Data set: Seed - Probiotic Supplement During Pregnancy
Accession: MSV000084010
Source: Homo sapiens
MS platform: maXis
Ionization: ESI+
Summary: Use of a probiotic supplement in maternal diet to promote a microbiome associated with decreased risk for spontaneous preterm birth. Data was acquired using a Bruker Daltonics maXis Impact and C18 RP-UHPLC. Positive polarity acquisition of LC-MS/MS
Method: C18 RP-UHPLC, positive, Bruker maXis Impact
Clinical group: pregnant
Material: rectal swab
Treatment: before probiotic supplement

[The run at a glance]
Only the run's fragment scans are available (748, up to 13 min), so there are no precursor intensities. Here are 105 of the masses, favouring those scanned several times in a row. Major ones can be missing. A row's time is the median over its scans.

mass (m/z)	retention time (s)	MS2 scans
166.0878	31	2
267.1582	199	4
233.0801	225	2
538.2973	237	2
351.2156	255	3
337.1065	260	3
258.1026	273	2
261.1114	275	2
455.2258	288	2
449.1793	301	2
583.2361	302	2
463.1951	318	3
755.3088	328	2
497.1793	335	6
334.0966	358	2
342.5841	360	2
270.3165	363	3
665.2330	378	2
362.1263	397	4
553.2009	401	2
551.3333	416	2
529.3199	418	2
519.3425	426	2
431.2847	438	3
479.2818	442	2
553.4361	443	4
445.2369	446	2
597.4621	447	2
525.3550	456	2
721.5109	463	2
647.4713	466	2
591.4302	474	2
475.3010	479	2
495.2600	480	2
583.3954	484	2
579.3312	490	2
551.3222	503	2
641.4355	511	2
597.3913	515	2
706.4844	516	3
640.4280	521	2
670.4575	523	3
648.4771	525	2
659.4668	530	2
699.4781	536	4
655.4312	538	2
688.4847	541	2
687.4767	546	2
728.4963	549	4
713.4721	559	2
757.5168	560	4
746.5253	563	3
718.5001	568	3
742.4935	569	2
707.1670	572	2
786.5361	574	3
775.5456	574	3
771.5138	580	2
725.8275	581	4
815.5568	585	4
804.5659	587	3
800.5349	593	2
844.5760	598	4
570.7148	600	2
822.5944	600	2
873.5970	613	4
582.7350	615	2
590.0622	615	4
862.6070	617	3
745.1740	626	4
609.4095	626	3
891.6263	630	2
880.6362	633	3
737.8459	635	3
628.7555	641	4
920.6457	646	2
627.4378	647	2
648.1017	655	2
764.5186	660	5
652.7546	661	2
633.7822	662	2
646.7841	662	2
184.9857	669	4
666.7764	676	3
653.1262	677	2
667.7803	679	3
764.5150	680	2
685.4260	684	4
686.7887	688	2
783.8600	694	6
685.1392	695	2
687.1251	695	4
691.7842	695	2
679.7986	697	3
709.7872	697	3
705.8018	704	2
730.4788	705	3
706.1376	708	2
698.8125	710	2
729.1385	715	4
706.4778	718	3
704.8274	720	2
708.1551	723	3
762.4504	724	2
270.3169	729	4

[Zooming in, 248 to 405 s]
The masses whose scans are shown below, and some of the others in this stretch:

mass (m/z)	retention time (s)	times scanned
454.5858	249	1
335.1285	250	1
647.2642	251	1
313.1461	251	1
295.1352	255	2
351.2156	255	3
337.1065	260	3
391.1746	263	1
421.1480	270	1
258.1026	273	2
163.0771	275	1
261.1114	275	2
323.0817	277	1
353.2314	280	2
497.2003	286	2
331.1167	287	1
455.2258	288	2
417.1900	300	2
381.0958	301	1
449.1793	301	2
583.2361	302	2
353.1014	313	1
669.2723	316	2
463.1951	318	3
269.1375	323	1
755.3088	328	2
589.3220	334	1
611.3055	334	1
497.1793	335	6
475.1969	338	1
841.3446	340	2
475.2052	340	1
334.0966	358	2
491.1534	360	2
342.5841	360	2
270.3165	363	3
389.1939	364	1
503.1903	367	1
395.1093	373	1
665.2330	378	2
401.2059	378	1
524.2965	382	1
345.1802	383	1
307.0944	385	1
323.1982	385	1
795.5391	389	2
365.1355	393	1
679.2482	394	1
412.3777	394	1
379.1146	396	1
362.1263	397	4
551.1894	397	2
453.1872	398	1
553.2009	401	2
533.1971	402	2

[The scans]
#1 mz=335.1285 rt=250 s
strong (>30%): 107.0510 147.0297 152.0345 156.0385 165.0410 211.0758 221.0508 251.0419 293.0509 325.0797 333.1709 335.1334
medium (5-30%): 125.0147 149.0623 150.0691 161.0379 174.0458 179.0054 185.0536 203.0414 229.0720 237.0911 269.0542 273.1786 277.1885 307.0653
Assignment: Best ion formula, uncertain: C19H20NaO4+. Another ion of the same compound would help confirm this.

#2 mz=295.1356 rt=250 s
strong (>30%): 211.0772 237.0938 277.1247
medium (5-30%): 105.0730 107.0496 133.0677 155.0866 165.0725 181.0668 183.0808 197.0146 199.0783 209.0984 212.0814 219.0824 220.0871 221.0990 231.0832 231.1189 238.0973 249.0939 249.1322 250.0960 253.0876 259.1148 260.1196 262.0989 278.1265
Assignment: C19H19O3+; most likely C19H18O3 as [M+H]+. No structure assigned. Confidence 0.85.
Structure candidates for C19H18O3 [M+H]+, most likely first:
0.06 Oc1ccc2cc1-c1cc(ccc1O)CC(O)C=CC=CC2
0.04 O=C1C=CCCc2ccc(O)c(c2)-c2cc(ccc2O)CC1
0.03 O=C1C=CCc2ccc(O)c(c2)-c2cc(ccc2O)CCC1
0.87 something else
Peak assignments:
107.0496 C7H7O+
155.0866 C12H11+
181.0668 C13H9O+
183.0808 C13H11O+
209.0984 C15H13O+ (loss of C4H6O2)
211.0772 C14H11O2+ (loss of C5H8O)
219.0824 C16H11O+ (loss of C3H8O2)
221.0990 C16H13O+ (loss of C3H6O2)
231.0832 C17H11O+
231.1189 C18H15+ (loss of CH2O2 + H2O)
237.0938 C16H13O2+ (loss of C3H6O)
249.0939 C17H13O2+ (loss of C2H6O)
253.0876 C16H13O3+ (loss of C3H6)
259.1148 C19H15O+ (loss of 2 H2O)
277.1247 C19H17O2+ (loss of H2O)

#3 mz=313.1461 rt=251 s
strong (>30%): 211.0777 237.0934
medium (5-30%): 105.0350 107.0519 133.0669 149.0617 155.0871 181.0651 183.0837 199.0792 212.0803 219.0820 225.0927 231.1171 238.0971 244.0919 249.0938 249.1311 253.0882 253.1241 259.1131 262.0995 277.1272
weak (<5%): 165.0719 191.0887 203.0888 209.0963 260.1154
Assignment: C19H21O4+; most likely C19H20O4 as [M+H]+. No structure assigned. Confidence 0.80.
Peak assignments:
105.0350 C7H5O+
133.0669 C9H9O+
149.0617 C9H9O2+
155.0871 C12H11+
165.0719 C13H9+
181.0651 C13H9O+
209.0963 C15H13O+
211.0777 C14H11O2+
219.0820 C16H11O+
225.0927 C15H13O2+ (loss of C4H8O2)
231.1171 C18H15+
237.0934 C16H13O2+ (loss of C3H8O2)
249.0938 C17H13O2+
253.0882 C16H13O3+ (loss of C3H8O)
253.1241 C17H17O2+ (loss of C2H4O2)
259.1131 C19H15O+ (loss of 3 H2O)

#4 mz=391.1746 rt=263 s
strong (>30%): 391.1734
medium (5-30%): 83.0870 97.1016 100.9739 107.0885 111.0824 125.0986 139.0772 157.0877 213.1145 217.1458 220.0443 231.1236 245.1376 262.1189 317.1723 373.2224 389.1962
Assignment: Precursor loses C2H2O3 to 317.1723. Low-mass fragments fit 111.0824 C7H11O+, 97.1016 C7H13+, 83.0870 C6H11+.

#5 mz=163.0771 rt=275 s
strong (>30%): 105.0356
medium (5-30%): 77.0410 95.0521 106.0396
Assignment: The ion is C10H11O2+. This scan alone may not settle the call. Much of the strong signal is not assigned to this ion.

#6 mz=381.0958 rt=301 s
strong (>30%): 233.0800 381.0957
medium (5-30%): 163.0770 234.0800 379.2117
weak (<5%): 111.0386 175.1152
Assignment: Ranked ion formulas (unconfirmed): C13H21N2O9S+, score 0.21.

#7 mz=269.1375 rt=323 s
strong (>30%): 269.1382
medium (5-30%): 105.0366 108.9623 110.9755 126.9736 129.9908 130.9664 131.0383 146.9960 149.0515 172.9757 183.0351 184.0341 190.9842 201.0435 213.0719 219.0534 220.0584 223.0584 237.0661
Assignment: Likely calcium adduct ion: CaC8H25N2O5+. Confidence 0.55.

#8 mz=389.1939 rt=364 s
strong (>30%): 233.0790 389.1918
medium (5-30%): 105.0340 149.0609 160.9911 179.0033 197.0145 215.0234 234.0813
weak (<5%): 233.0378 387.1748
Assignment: Best ion formula, uncertain: C20H30NaO6+. Confidence 0.58.
Peak assignments:
105.0340 C7H5O+
149.0609 C9H9O2+
389.1918 precursor

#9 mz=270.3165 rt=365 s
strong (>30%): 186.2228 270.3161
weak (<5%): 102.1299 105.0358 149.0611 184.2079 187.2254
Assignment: The ion is C18H40N+. Confidence 0.98. Likely class: Organonitrogen compounds. This scan alone may not settle the call.
Peak assignments:
184.2079 C12H26N+ (loss of C6H14)
186.2228 C12H28N+ (loss of C6H12)
270.3161 precursor

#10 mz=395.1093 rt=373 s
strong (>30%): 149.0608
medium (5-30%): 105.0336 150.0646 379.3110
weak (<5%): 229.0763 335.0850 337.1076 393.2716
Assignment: Ranked ion formulas (unconfirmed): C17H19N2O9+, score 0.34.

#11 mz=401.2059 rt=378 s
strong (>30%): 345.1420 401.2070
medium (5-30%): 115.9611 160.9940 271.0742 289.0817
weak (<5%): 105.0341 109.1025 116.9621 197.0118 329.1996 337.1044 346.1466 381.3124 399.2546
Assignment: Precursor loses C4H8 to 345.1420. Low-mass fragments fit 109.1025 C8H13+.

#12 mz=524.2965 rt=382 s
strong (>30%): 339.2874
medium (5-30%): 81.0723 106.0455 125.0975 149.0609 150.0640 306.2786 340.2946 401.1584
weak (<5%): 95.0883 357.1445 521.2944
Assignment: Best ion formula, uncertain: C24H47NO9P+. Confidence 0.55. Likely class: Glycerophospholipids.
Peak assignments:
125.0975 C8H13O+
149.0609 C9H9O2+
306.2786 C20H36NO+
339.2874 C21H39O3+

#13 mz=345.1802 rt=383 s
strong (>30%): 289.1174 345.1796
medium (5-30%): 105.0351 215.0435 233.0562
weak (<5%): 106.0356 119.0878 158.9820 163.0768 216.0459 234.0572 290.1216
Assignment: C15H31NaO5P+; most likely C15H31O5P as [M+Na]+. No structure assigned. Confidence 0.78. Likely class: Organic phosphonic acids and derivatives.
Structure candidates for C15H31O5P [M+Na]+, most likely first:
0.46 butyl 3-dibutoxyphosphorylpropanoate, CCCCOC(=O)CCP(=O)(OCCCC)OCCCC
0.07 butyl 2-dibutoxyphosphorylpropanoate, CCCCOC(=O)C(C)P(=O)(OCCCC)OCCCC
0.47 something else
Peak assignments:
105.0351 C7H5O+
158.9820 C3H5NaO4P+
163.0768 C10H11O2+
215.0435 C7H13NaO4P+
233.0562 C7H15NaO5P+
289.1174 C11H23NaO5P+ (loss of C4H8)
345.1796 precursor

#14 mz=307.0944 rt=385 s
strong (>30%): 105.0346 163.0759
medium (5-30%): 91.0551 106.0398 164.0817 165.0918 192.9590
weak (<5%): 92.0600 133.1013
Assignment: [M+Na]+ of C17H16O4; best candidate, uncertain: CC(COC(=O)c1ccccc1)OC(=O)c1ccccc1. This scan alone may not settle the call. Confidence 0.64.
Structure candidates for C17H16O4 [M+Na]+, most likely first:
0.64 CC(COC(=O)c1ccccc1)OC(=O)c1ccccc1
0.36 something else
Peak assignments:
91.0551 C7H7+
105.0346 C7H5O+
133.1013 C10H13+
163.0759 C10H11O2+
165.0918 C10H13O2+

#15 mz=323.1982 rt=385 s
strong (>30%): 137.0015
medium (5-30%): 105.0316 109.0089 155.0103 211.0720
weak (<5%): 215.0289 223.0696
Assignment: Elutes with scan 13, and together they fit one molecule, C15H31O5P, as [M+Na]+ there and [M+H]+ here. [M+H]+ of C15H31O5P, probably butyl 3-dibutoxyphosphorylpropanoate, CCCCOC(=O)CCP(=O)(OCCCC)OCCCC. Confidence 0.72. Likely class: Organic phosphonic acids and derivatives.
Structure candidates for C15H31O5P [M+H]+, most likely first:
0.72 butyl 3-dibutoxyphosphorylpropanoate, CCCCOC(=O)CCP(=O)(OCCCC)OCCCC
0.28 something else
Peak assignments:
137.0015 C3H6O4P+
155.0103 C3H8O5P+
211.0720 C7H16O5P+

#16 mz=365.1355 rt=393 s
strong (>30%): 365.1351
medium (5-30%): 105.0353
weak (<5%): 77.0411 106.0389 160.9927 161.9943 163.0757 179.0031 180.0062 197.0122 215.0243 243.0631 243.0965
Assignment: [M+Na]+ of C20H22O5; best candidate, uncertain: Di(propylene glycol) dibenzoate, CC(COCC(C)OC(=O)c1ccccc1)OC(=O)c1ccccc1. Confidence 0.54. Likely class: Benzene and substituted derivatives.
Structure candidates for C20H22O5 [M+Na]+, most likely first:
0.54 Di(propylene glycol) dibenzoate, CC(COCC(C)OC(=O)c1ccccc1)OC(=O)c1ccccc1
0.16 2-(2-benzoyloxypropoxy)propyl benzoate, CC(COC(=O)c1ccccc1)OCC(C)OC(=O)c1ccccc1
0.07 2-(1-benzoyloxypropan-2-yloxy)propyl benzoate, CC(COC(=O)c1ccccc1)OC(C)COC(=O)c1ccccc1
0.23 something else
Peak assignments:
105.0353 C7H5O+
163.0757 C10H11O2+
365.1351 precursor

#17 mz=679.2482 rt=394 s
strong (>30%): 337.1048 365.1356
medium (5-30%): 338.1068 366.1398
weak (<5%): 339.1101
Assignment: Ranked ion formulas (unconfirmed): C29H43O18+, score 0.18.

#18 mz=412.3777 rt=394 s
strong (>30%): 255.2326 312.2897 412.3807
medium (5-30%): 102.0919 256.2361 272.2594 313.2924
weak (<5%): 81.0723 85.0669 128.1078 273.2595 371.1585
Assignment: Best ion formula, uncertain: C25H50NO3+. This scan alone may not settle the call. Confidence 0.78.
Structure candidates for C25H49NO3 [M+H]+, most likely first:
0.13 CCCCCCCCCCCCCC(=O)OCCN1C(C)(C)CC(O)CC1(C)C (in silico)
0.87 something else
Peak assignments:
102.0919 C5H12NO+
255.2326 C16H31O2+
272.2594 C16H34NO2+
312.2897 C19H38NO2+
412.3807 precursor

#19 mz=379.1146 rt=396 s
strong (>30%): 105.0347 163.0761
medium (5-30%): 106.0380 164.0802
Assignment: C20H20NaO6+; most likely C20H20O6 as [M+Na]+. No structure assigned. Confidence 0.81. Likely class: Benzene and substituted derivatives.
Structure candidates for C20H20O6 [M+Na]+, most likely first:
0.06 CC(COC(=O)C(C)OC(=O)c1ccccc1)OC(=O)c1ccccc1 (in silico)
0.04 CC(COC(=O)c1ccccc1)OC(=O)C(C)OC(=O)c1ccccc1 (in silico)
0.90 something else
Peak assignments:
105.0347 C7H5O+
163.0761 C10H11O2+

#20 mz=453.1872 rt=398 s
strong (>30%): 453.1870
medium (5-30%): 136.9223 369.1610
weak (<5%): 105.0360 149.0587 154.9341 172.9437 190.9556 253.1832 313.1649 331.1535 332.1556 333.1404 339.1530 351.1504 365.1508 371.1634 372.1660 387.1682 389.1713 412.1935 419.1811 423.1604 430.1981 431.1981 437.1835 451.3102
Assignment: C24H30NaO7+; most likely C24H30O7 as [M+Na]+. No structure assigned.

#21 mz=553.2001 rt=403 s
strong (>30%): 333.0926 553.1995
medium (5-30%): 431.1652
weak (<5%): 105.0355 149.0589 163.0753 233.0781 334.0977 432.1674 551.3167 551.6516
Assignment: Best ion formula, uncertain: C28H34NaO10+. This scan alone may not settle the call. Confidence 0.71.
Structure candidates for C28H34O10 [M+Na]+, most likely first:
0.34 bis[2-(2-benzoyloxyethoxy)ethyl] hexanedioate, O=C(CCCCC(=O)OCCOCCOC(=O)c1ccccc1)OCCOCCOC(=O)c1ccccc1
0.66 something else
Peak assignments:
105.0355 C7H5O+
163.0753 C10H11O2+
233.0781 C11H14NaO4+
333.0926 C15H18NaO7+
431.1652 C21H28NaO8+
553.1995 precursor

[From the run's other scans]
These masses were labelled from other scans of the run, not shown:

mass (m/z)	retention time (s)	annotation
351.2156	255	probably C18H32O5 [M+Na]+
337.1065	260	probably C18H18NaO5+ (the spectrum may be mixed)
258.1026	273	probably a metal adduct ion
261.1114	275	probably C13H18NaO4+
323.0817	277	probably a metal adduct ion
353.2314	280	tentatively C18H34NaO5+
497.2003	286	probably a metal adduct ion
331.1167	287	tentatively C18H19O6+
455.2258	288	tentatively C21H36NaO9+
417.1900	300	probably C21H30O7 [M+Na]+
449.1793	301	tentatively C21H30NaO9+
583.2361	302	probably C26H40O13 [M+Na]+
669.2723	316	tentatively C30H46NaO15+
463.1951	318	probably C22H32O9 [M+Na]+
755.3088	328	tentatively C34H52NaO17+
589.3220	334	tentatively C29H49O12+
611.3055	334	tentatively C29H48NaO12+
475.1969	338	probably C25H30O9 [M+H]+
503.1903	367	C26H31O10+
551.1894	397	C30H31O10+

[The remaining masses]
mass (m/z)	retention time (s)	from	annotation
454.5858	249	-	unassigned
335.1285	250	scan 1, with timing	probably [M+Na]+ of the molecule that gives 313.1461 (C19H20O4)
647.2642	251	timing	probably [2M+Na]+ of the molecule that gives 313.1461 (C19H20O4)
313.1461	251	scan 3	probably C19H20O4 [M+H]+
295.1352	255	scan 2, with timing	probably [M+H-H2O]+ of the molecule that gives 313.1461 (C19H20O4)
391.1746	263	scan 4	unassigned
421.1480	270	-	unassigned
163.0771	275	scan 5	probably C10H11O2+ (the spectrum may be mixed)
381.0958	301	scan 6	unassigned
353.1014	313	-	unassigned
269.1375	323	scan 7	probably a calcium adduct ion
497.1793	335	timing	probably [M+Na]+ of the molecule that gives 475.1969 (C25H30O9)
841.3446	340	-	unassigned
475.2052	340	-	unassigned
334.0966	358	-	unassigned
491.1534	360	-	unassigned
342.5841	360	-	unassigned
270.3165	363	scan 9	probably C18H40N+
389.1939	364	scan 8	tentatively C20H30NaO6+
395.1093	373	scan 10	unassigned
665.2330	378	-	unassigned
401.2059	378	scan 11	unassigned
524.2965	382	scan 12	tentatively C24H47NO9P+
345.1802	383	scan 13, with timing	probably [M+Na]+ of the molecule that gives 323.1982 (likely butyl 3-dibutoxyphosphorylpropanoate), usually a lab contaminant
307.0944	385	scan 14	tentatively CC(COC(=O)c1ccccc1)OC(=O)c1ccccc1, C17H16O4 [M+Na]+, usually a lab contaminant
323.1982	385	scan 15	likely butyl 3-dibutoxyphosphorylpropanoate, C15H31O5P [M+H]+, usually a lab contaminant
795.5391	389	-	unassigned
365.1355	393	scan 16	tentatively Di(propylene glycol) dibenzoate, C20H22O5 [M+Na]+, usually a lab contaminant
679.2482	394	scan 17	unassigned
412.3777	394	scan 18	tentatively C25H50NO3+
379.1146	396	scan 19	probably C20H20O6 [M+Na]+
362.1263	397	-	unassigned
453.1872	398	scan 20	probably C24H30O7 [M+Na]+
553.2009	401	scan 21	tentatively C28H34NaO10+
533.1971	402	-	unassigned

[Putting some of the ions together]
- At 251 s, 4 masses probably come from one molecule, C19H20O4: 313.1461 [M+H]+, 335.1285 [M+Na]+, 295.1352 [M+H-H2O]+ and 647.2642 [2M+Na]+.
- At 338 s, 2 masses probably come from one molecule, C25H30O9: 475.1969 [M+H]+ and 497.1793 [M+Na]+.
- At 385 s, 2 masses probably come from one molecule, likely butyl 3-dibutoxyphosphorylpropanoate (C15H31O5P), usually a lab contaminant: 323.1982 [M+H]+ and 345.1802 [M+Na]+.